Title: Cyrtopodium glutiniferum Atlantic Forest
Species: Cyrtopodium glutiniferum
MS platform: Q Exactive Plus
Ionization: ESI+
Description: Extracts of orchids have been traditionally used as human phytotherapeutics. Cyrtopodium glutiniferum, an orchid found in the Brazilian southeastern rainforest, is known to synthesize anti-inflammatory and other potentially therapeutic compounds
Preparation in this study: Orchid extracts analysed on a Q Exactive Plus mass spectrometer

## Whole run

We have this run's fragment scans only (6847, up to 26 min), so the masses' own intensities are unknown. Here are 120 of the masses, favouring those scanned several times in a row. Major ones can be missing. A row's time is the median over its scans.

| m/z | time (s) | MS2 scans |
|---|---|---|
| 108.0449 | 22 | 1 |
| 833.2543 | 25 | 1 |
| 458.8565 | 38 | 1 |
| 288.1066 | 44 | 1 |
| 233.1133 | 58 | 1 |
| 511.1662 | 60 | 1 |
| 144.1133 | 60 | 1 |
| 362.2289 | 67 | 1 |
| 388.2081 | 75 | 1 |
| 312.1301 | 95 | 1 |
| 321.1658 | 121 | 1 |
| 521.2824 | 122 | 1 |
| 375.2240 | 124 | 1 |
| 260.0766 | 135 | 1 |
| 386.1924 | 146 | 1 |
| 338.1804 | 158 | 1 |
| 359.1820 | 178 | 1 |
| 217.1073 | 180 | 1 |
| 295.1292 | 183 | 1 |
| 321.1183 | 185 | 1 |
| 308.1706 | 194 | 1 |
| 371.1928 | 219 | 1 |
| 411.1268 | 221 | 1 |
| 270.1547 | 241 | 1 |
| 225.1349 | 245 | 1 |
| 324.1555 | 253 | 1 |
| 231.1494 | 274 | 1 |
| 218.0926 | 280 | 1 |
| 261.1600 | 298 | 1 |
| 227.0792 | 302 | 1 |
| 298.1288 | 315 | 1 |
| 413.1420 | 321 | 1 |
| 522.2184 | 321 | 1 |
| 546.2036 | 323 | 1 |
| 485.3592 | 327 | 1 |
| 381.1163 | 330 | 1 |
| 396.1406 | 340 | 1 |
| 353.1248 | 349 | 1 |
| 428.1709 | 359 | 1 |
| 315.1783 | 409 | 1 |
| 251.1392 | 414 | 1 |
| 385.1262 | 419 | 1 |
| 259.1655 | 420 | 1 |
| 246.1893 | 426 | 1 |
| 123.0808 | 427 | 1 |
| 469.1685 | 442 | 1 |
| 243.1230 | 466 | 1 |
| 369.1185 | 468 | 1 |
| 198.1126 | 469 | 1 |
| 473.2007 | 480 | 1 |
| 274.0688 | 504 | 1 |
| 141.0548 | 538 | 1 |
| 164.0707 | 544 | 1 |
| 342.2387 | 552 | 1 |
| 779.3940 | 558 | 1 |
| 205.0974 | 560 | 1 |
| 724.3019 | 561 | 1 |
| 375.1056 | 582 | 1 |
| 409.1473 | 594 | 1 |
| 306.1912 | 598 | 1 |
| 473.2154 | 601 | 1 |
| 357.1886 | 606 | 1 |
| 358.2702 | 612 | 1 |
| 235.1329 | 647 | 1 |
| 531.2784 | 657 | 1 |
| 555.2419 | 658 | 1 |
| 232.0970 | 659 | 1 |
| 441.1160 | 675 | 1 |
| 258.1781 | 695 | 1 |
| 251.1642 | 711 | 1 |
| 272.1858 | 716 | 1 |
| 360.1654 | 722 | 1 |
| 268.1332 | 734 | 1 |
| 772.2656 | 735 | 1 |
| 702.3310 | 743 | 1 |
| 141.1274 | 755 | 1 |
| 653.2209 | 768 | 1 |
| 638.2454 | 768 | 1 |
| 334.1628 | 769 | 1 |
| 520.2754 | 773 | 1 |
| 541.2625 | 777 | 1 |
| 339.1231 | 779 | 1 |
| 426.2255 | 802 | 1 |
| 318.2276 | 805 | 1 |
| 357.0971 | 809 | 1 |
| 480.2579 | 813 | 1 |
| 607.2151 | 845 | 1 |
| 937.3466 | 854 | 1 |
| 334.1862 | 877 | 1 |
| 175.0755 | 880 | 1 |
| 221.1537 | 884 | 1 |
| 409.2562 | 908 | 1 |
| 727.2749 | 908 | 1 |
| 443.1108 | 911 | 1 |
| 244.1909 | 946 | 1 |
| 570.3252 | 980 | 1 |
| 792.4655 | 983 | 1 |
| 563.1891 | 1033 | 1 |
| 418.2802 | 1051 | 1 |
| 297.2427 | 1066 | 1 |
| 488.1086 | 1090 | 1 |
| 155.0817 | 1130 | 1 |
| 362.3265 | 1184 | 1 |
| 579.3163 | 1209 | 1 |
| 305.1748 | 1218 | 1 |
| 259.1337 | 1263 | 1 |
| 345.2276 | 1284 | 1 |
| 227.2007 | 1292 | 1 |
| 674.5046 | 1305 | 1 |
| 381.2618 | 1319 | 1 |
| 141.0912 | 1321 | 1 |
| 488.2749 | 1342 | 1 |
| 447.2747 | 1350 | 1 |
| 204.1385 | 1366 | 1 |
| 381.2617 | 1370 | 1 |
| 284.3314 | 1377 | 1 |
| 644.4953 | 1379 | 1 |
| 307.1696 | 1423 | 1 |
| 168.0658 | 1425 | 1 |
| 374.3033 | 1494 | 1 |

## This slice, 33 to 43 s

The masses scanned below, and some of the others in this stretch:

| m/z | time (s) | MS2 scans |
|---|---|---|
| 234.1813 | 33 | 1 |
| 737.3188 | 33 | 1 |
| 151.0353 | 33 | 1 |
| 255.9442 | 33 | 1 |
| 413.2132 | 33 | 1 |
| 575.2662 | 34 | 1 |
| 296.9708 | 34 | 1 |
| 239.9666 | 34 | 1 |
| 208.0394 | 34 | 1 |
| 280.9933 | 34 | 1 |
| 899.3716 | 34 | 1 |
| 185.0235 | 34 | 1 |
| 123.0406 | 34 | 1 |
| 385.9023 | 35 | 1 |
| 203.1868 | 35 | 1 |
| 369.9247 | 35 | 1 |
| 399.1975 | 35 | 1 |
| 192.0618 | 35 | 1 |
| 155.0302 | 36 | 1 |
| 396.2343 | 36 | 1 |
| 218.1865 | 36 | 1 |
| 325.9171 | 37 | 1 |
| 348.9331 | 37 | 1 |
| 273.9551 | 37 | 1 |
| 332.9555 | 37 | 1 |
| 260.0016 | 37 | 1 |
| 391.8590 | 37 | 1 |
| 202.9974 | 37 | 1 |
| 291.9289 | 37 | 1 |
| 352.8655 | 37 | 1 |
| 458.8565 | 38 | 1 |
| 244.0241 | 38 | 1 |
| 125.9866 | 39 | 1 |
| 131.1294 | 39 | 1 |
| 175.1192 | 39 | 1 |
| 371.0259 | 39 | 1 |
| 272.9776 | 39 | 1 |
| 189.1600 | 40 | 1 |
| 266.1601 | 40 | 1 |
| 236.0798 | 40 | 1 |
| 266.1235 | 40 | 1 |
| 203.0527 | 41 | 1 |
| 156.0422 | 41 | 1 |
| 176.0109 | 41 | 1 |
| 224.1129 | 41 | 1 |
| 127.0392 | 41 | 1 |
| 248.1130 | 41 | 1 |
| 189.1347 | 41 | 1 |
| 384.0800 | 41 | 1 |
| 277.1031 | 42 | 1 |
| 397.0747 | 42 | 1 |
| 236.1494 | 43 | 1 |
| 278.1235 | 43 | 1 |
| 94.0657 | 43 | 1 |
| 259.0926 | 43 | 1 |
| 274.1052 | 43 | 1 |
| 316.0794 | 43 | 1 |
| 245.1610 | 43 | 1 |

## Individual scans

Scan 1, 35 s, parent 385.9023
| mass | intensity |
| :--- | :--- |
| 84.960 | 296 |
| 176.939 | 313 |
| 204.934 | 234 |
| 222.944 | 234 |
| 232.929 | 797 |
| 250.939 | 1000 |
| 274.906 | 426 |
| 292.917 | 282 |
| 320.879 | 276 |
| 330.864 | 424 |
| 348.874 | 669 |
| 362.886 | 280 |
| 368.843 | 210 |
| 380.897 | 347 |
Likely inorganic or metal-containing ion.

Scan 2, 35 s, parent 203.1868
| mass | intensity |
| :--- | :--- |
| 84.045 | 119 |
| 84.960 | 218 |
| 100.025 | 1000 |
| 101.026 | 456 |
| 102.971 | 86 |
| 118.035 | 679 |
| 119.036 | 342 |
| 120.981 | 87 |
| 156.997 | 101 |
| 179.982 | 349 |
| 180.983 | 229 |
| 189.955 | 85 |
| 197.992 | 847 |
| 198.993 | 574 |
Ion formula probably C9H23N4O+. A better scan would help confirm this. Much of the strong signal is not assigned to this ion.

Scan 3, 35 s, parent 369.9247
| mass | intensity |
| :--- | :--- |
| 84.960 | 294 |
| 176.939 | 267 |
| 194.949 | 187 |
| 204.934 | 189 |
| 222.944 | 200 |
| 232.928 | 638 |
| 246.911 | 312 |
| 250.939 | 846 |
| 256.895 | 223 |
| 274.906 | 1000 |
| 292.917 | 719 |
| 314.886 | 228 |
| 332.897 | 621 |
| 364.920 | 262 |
Likely inorganic or metal-containing ion.

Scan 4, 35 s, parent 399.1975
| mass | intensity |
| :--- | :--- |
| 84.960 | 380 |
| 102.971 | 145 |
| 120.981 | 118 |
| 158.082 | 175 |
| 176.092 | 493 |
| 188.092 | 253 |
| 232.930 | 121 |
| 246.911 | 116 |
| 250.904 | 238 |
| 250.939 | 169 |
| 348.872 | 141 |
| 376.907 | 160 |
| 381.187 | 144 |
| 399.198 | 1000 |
Fragments with one fitting formula: 158.082 C7H12NO3+. No confident formula. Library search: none.

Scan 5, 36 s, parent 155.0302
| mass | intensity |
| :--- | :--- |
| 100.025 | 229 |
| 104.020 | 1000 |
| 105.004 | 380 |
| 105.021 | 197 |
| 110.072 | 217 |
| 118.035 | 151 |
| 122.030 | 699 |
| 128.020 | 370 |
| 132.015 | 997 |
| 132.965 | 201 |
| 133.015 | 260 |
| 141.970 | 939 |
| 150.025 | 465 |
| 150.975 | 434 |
Neutral losses: HCN to 128.020. No confident formula. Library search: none.

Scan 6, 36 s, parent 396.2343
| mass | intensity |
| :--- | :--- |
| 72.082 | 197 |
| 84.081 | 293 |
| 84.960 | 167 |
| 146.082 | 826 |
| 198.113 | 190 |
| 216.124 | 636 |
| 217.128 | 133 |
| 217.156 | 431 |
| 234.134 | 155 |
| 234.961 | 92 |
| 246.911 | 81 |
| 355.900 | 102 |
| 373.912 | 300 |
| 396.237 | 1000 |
Fragments with one fitting formula: 146.082 C6H12NO3+, 84.081 C5H10N+, 72.082 C4H10N+. No confident formula. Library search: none.

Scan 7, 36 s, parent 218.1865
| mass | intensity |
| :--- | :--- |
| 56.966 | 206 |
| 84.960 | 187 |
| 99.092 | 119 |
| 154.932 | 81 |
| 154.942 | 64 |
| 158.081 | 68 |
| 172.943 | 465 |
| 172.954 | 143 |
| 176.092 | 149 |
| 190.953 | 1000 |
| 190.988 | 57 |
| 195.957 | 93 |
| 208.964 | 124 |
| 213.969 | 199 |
Fragments with one fitting formula: 99.092 C5H11N2+. No confident formula. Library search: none.

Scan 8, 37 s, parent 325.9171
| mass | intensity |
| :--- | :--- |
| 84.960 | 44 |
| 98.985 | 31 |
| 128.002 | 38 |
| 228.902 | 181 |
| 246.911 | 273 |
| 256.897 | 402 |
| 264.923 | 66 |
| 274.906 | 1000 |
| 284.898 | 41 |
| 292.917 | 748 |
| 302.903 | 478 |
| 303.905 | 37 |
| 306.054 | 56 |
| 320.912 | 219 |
Likely inorganic or metal-containing ion.

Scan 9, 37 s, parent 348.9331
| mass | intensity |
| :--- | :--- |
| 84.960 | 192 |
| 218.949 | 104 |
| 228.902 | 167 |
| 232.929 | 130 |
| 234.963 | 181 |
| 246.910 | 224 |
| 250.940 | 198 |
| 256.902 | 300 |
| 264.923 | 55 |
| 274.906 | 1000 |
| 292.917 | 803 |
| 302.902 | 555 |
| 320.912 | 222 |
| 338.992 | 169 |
Likely inorganic or metal-containing ion.

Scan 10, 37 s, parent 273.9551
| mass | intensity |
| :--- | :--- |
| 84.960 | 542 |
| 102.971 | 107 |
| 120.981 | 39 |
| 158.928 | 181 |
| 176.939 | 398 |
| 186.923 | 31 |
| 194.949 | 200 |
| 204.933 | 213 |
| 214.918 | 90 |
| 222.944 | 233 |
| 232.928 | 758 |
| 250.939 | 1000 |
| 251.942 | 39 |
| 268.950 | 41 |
Likely inorganic or metal-containing ion.

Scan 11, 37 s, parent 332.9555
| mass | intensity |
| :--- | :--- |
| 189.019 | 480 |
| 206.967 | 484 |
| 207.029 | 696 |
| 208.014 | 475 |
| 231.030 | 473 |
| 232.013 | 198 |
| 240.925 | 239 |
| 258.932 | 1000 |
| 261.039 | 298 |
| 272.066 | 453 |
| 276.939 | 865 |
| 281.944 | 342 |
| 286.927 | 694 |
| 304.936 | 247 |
Likely inorganic or metal-containing ion.

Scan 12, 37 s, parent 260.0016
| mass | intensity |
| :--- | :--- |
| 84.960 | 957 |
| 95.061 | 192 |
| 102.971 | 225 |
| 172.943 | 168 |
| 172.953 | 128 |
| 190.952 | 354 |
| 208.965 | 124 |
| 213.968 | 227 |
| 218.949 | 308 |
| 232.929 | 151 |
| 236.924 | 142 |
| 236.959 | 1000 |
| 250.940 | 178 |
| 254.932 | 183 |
Likely inorganic or metal-containing ion.

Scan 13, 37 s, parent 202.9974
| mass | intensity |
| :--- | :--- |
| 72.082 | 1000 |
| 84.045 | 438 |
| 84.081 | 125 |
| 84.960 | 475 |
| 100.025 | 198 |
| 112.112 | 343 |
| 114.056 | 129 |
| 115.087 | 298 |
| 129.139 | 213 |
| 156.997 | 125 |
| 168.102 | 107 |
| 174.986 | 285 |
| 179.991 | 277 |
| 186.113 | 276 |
No confident formula. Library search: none.

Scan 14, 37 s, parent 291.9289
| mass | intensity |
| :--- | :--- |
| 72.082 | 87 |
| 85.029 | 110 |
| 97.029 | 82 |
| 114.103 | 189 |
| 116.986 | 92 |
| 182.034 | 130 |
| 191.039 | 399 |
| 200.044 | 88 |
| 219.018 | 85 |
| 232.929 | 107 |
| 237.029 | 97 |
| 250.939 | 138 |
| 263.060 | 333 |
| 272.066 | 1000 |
Fragments with one fitting formula: 85.029 C4H5O2+. No confident formula. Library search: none.

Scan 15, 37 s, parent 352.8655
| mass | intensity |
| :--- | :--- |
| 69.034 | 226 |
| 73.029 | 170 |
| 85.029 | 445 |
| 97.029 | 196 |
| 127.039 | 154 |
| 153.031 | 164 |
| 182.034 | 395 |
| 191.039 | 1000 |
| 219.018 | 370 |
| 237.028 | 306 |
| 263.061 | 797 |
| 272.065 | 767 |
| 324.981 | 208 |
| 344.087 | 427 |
Fragments with one fitting formula: 127.039 C6H7O3+, 97.029 C5H5O2+, 85.029 C4H5O2+, 73.029 C3H5O2+. No confident formula. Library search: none.

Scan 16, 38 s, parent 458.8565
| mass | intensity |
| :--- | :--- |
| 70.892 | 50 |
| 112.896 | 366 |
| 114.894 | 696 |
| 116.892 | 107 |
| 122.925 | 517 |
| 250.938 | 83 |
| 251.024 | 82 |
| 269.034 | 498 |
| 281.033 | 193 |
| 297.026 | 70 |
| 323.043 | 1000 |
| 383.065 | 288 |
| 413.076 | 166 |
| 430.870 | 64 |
Likely inorganic or metal-containing ion. A better scan would help confirm this.

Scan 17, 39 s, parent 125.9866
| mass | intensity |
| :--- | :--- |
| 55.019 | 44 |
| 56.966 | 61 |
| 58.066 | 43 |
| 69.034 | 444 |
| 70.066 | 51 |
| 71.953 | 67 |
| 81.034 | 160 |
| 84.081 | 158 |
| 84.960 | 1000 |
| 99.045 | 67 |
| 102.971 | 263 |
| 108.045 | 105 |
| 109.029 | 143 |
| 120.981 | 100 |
Reads as calcium adduct ion (CaC3H4NO2+).

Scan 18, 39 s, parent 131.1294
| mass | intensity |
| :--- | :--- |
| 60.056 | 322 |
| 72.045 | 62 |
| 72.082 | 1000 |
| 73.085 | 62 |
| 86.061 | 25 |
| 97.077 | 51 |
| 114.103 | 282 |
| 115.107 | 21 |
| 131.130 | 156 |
Putatively Agmatine (C5H14N4, [M+H]+): N=C(N)NCCCCN Isomers are not excluded.
Fragment ions: 72.082 = C4H10N+ from *CCCCN; 114.103 = C5H12N3+ (loss of NH3); 131.130 = precursor

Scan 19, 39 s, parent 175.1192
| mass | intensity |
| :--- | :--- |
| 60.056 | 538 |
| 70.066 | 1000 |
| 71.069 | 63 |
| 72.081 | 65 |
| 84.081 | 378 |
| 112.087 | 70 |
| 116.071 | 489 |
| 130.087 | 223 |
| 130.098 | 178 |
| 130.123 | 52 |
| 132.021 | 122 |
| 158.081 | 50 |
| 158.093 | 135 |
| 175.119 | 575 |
Best structure, with high confidence: Arginine, NC(N)=NCCCC(N)C(=O)O (C6H14N4O2, [M+H]+).
Fragment ions: 70.066 = C4H8N+ (loss of C2H7N3O2); 72.081 = C4H10N+ (loss of C2H5N3O2); 84.081 = C5H10N+ (loss of CH5N3O2); 112.087 = C5H10N3+ (loss of CH5NO2); 116.071 = C5H10NO2+ from *CCCC(N)C(=O)O; 130.098 = C5H12N3O+ (loss of CH3NO); 158.093 = C6H12N3O2+ (loss of NH3); 175.119 = precursor
Structure candidates for C6H14N4O2 [M+H]+, most likely first: Arginine, NC(N)=NCCCC(N)C(=O)O 0.93; something else 0.07

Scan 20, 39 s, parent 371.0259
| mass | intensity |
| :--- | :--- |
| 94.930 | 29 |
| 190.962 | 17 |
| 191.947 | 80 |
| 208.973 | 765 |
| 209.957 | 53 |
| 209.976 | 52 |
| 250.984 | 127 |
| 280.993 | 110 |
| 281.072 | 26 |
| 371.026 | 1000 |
Likely inorganic or metal-containing ion.

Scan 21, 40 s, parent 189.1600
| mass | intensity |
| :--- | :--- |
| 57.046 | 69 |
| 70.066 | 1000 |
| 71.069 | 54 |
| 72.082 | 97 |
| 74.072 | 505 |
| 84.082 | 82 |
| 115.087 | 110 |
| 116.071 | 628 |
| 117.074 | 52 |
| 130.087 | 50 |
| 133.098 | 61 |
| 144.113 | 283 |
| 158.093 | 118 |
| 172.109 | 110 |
Ion formula C9H21N2O2+; adduct and structure open.
Fragment ions: 57.046 = C2H5N2+ (loss of C7H16O2); 70.066 = C4H8N+ (loss of C5H13NO2); 72.082 = C4H10N+ (loss of C5H11NO2); 84.082 = C5H10N+ (loss of C4H11NO2); 115.087 = C5H11N2O+ (loss of C4H10O); 116.071 = C5H10NO2+ (loss of C4H11N); 130.087 = C6H12NO2+ (loss of C3H9N); 133.098 = C5H13N2O2+ (loss of C4H8)

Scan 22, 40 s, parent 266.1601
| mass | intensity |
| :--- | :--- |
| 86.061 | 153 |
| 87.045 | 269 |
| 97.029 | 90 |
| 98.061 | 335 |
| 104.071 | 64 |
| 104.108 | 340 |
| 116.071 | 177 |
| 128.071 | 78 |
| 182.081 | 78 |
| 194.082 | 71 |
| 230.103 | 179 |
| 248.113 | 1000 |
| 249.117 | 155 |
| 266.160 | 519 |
Ion formula C11H24NO6+; adduct and structure open.

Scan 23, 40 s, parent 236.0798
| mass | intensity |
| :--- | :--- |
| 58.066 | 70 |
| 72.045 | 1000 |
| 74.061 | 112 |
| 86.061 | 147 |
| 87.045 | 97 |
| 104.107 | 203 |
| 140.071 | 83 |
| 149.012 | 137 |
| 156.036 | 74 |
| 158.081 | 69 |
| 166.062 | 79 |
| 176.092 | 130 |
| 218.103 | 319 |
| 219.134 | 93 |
Fragments with one fitting formula: 104.107 C5H14NO+, 87.045 C4H7O2+, 86.061 C4H8NO+, 74.061 C3H8NO+, 72.045 C3H6NO+. No confident formula. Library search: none.

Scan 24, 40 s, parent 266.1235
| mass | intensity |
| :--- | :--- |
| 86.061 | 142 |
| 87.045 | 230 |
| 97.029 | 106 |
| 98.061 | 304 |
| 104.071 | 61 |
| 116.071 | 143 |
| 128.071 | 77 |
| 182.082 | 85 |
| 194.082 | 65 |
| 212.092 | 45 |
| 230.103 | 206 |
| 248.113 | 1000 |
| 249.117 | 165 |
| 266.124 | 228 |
Ion formula C10H20NO7+; adduct and structure open. Likely class: Carboxylic acids and derivatives.
Fragment ions: 86.061 = C4H8NO+ (loss of C6H12O6); 87.045 = C4H7O2+ (loss of C6H13NO5); 97.029 = C5H5O2+; 98.061 = C5H8NO+ (loss of C5H12O6); 104.071 = C4H10NO2+ (loss of C6H10O5); 116.071 = C5H10NO2+ (loss of C5H10O5); 128.071 = C6H10NO2+ (loss of C4H10O5); 182.082 = C9H12NO3+; 194.082 = C10H12NO3+; 212.092 = C10H14NO4+ (loss of 3 H2O); 230.103 = C10H16NO5+ (loss of 2 H2O); 248.113 = C10H18NO6+ (loss of H2O); 266.124 = precursor

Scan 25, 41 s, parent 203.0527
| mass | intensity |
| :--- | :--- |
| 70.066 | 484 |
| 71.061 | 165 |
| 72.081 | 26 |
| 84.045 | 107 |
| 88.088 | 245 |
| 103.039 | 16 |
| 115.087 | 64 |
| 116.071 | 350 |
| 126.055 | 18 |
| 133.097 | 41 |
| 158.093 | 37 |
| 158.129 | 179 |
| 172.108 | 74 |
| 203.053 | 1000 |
No confident formula. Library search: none.

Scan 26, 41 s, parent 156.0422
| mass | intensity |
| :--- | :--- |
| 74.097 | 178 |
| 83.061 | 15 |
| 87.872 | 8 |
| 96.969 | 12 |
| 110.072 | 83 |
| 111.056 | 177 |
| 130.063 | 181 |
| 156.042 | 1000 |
No confident formula. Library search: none.

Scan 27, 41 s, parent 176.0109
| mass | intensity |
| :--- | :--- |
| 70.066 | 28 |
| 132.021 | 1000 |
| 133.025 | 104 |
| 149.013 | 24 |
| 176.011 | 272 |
Ion formula C7H7KNO2+; adduct and structure open. Another ion of the same compound would help confirm this.
Fragment ions: 132.021 = C6H7KN+ (loss of CO2); 176.011 = precursor

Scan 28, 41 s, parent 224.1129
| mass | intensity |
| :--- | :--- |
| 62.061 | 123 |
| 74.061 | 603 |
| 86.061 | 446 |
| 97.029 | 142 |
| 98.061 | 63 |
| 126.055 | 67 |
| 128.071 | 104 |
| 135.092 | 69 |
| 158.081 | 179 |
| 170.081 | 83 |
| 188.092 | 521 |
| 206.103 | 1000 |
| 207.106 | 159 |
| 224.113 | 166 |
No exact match. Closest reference: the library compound, CC(NC(C=O)C(O)C(O)C(O)CO)C(O)O ([M+H]+ 254.1234), shifted by -30.0106 (-CH2O). 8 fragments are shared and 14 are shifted. So [M+H]+ of C8H17NO6. Treat the relationship as a lead only.
Fragment ions: 62.061 = C2H8NO+ (loss of C6H10O5); 74.061 = C3H8NO+ (loss of C5H10O5); 86.061 = C4H8NO+ (loss of C4H10O5); 97.029 = C5H5O2+; 98.061 = C5H8NO+; 126.055 = C6H8NO2+; 128.071 = C6H10NO2+; 158.081 = C7H12NO3+; 170.081 = C8H12NO3+ (loss of 3 H2O); 188.092 = C8H14NO4+ (loss of 2 H2O); 206.103 = C8H16NO5+ (loss of H2O); 224.113 = precursor

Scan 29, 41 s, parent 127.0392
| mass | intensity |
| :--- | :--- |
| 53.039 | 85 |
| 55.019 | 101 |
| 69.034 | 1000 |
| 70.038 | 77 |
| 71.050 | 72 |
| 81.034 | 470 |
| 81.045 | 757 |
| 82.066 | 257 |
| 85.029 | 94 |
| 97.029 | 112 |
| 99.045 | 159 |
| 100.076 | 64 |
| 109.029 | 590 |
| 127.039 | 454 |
Ion formula C6H7O3+; adduct and structure open.
Fragment ions: 53.039 = C4H5+ (loss of C2H2O3); 55.019 = C3H3O+ (loss of C3H4O2); 69.034 = C4H5O+ (loss of C2H2O2); 71.050 = C4H7O+ (loss of C2O2); 81.034 = C5H5O+ (loss of CH2O2); 85.029 = C4H5O2+ (loss of C2H2O); 97.029 = C5H5O2+ (loss of CH2O); 99.045 = C5H7O2+ (loss of CO); 109.029 = C6H5O2+ (loss of H2O); 127.039 = precursor

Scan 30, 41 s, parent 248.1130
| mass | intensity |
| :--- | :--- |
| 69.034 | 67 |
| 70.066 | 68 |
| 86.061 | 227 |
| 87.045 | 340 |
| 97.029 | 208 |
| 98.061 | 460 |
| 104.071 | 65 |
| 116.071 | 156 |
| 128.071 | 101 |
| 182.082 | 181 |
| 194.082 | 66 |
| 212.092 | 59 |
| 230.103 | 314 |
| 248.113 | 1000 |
Ion formula C10H18NO6+; adduct and structure open.
Fragment ions: 69.034 = C4H5O+ (loss of C6H13NO5); 70.066 = C4H8N+ (loss of C6H10O6); 86.061 = C4H8NO+ (loss of C6H10O5); 87.045 = C4H7O2+ (loss of C6H11NO4); 97.029 = C5H5O2+ (loss of C5H13NO4); 98.061 = C5H8NO+ (loss of C5H10O5); 104.071 = C4H10NO2+ (loss of C6H8O4); 116.071 = C5H10NO2+ (loss of C5H8O4); 128.071 = C6H10NO2+ (loss of C4H8O4); 182.082 = C9H12NO3+; 194.082 = C10H12NO3+ (loss of 3 H2O); 212.092 = C10H14NO4+ (loss of 2 H2O); 230.103 = C10H16NO5+ (loss of H2O); 248.113 = precursor

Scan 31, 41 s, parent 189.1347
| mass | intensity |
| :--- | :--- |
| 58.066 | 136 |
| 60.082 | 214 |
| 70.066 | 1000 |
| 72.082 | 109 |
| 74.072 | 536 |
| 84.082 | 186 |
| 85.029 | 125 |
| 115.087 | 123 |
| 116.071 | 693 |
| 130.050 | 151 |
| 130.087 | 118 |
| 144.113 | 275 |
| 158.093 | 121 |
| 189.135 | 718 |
Formula C7H16N4O2, ion [M+H]+. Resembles Targinine (C(N)(CCCNC(N)=NC)C(=O)O) but not peak for peak; possibly an isomer.
Fragment ions: 70.066 = C4H8N+ (loss of C3H9N3O2); 72.082 = C4H10N+ (loss of C3H7N3O2); 115.087 = C5H11N2O+ (loss of C2H6N2O); 116.071 = C5H10NO2+ (loss of C2H7N3); 144.113 = C6H14N3O+ (loss of CH3NO); 158.093 = C6H12N3O2+ (loss of CH5N); 189.135 = precursor

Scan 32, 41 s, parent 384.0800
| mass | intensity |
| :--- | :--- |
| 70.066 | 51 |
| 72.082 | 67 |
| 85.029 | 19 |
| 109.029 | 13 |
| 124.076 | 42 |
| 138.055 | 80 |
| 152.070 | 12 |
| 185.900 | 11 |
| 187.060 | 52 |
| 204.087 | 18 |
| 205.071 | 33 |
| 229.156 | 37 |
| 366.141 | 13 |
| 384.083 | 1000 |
Fragments with one fitting formula: 138.055 C7H8NO2+, 124.076 C7H10NO+, 109.029 C6H5O2+, 85.029 C4H5O2+, 70.066 C4H8N+. No confident formula. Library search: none.

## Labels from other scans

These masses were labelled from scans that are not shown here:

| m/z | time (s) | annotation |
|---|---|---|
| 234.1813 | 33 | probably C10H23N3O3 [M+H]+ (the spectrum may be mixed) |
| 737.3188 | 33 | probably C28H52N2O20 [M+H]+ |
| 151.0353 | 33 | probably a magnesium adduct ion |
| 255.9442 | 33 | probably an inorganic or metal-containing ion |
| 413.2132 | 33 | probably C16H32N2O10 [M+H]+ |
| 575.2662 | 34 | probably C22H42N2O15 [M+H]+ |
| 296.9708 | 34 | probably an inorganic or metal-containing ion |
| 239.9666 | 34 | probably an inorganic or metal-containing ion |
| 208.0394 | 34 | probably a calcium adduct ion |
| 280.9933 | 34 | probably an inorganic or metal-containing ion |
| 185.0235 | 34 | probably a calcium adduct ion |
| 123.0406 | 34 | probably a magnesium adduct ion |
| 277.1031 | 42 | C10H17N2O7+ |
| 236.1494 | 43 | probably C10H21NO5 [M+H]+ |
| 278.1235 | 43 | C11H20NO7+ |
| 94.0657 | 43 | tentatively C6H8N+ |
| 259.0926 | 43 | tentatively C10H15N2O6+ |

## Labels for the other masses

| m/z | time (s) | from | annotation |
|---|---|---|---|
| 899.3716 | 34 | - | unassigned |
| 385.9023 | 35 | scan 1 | probably an inorganic or metal-containing ion |
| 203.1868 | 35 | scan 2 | tentatively C9H23N4O+ (the spectrum may be mixed) |
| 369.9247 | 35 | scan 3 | probably an inorganic or metal-containing ion |
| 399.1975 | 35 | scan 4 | unassigned |
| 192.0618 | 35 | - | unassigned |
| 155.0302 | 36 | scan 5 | unassigned |
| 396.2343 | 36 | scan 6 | unassigned |
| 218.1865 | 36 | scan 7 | unassigned |
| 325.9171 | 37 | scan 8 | probably an inorganic or metal-containing ion |
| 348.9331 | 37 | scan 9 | probably an inorganic or metal-containing ion |
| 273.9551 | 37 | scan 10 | probably an inorganic or metal-containing ion |
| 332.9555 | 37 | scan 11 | probably an inorganic or metal-containing ion |
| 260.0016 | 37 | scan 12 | probably an inorganic or metal-containing ion |
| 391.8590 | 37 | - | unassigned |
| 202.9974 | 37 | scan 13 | unassigned |
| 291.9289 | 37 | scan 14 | unassigned |
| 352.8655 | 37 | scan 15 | unassigned |
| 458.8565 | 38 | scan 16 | probably an inorganic or metal-containing ion |
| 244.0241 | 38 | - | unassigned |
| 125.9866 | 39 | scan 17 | probably a calcium adduct ion |
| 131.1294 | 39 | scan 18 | putatively Agmatine, C5H14N4 [M+H]+ |
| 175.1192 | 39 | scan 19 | Arginine, C6H14N4O2 [M+H]+ |
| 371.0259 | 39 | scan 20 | probably an inorganic or metal-containing ion |
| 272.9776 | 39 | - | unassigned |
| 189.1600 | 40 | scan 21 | C9H21N2O2+ |
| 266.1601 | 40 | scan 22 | probably C11H24NO6+ |
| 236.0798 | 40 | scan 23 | unassigned |
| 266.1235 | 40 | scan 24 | C10H20NO7+ |
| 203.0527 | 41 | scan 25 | unassigned |
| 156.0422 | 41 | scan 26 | unassigned |
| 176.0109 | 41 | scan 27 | probably C7H7KNO2+ |
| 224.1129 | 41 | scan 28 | probably C8H17NO6 [M+H]+ |
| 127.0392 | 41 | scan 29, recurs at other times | C6H7O3+ (perhaps background, or a peak's tail) |
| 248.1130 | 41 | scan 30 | C10H18NO6+ |
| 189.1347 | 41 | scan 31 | tentatively Targinine or an isomer, C7H16N4O2 [M+H]+ |
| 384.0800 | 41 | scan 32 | unassigned |
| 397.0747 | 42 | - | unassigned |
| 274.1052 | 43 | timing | probably [M+K]+ of the molecule that gives 236.1494 (C10H21NO5) |
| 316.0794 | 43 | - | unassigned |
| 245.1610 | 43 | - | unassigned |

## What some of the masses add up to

- At 43 s, 2 masses probably come from one molecule, C10H21NO5: 236.1494 [M+H]+ and 274.1052 [M+K]+.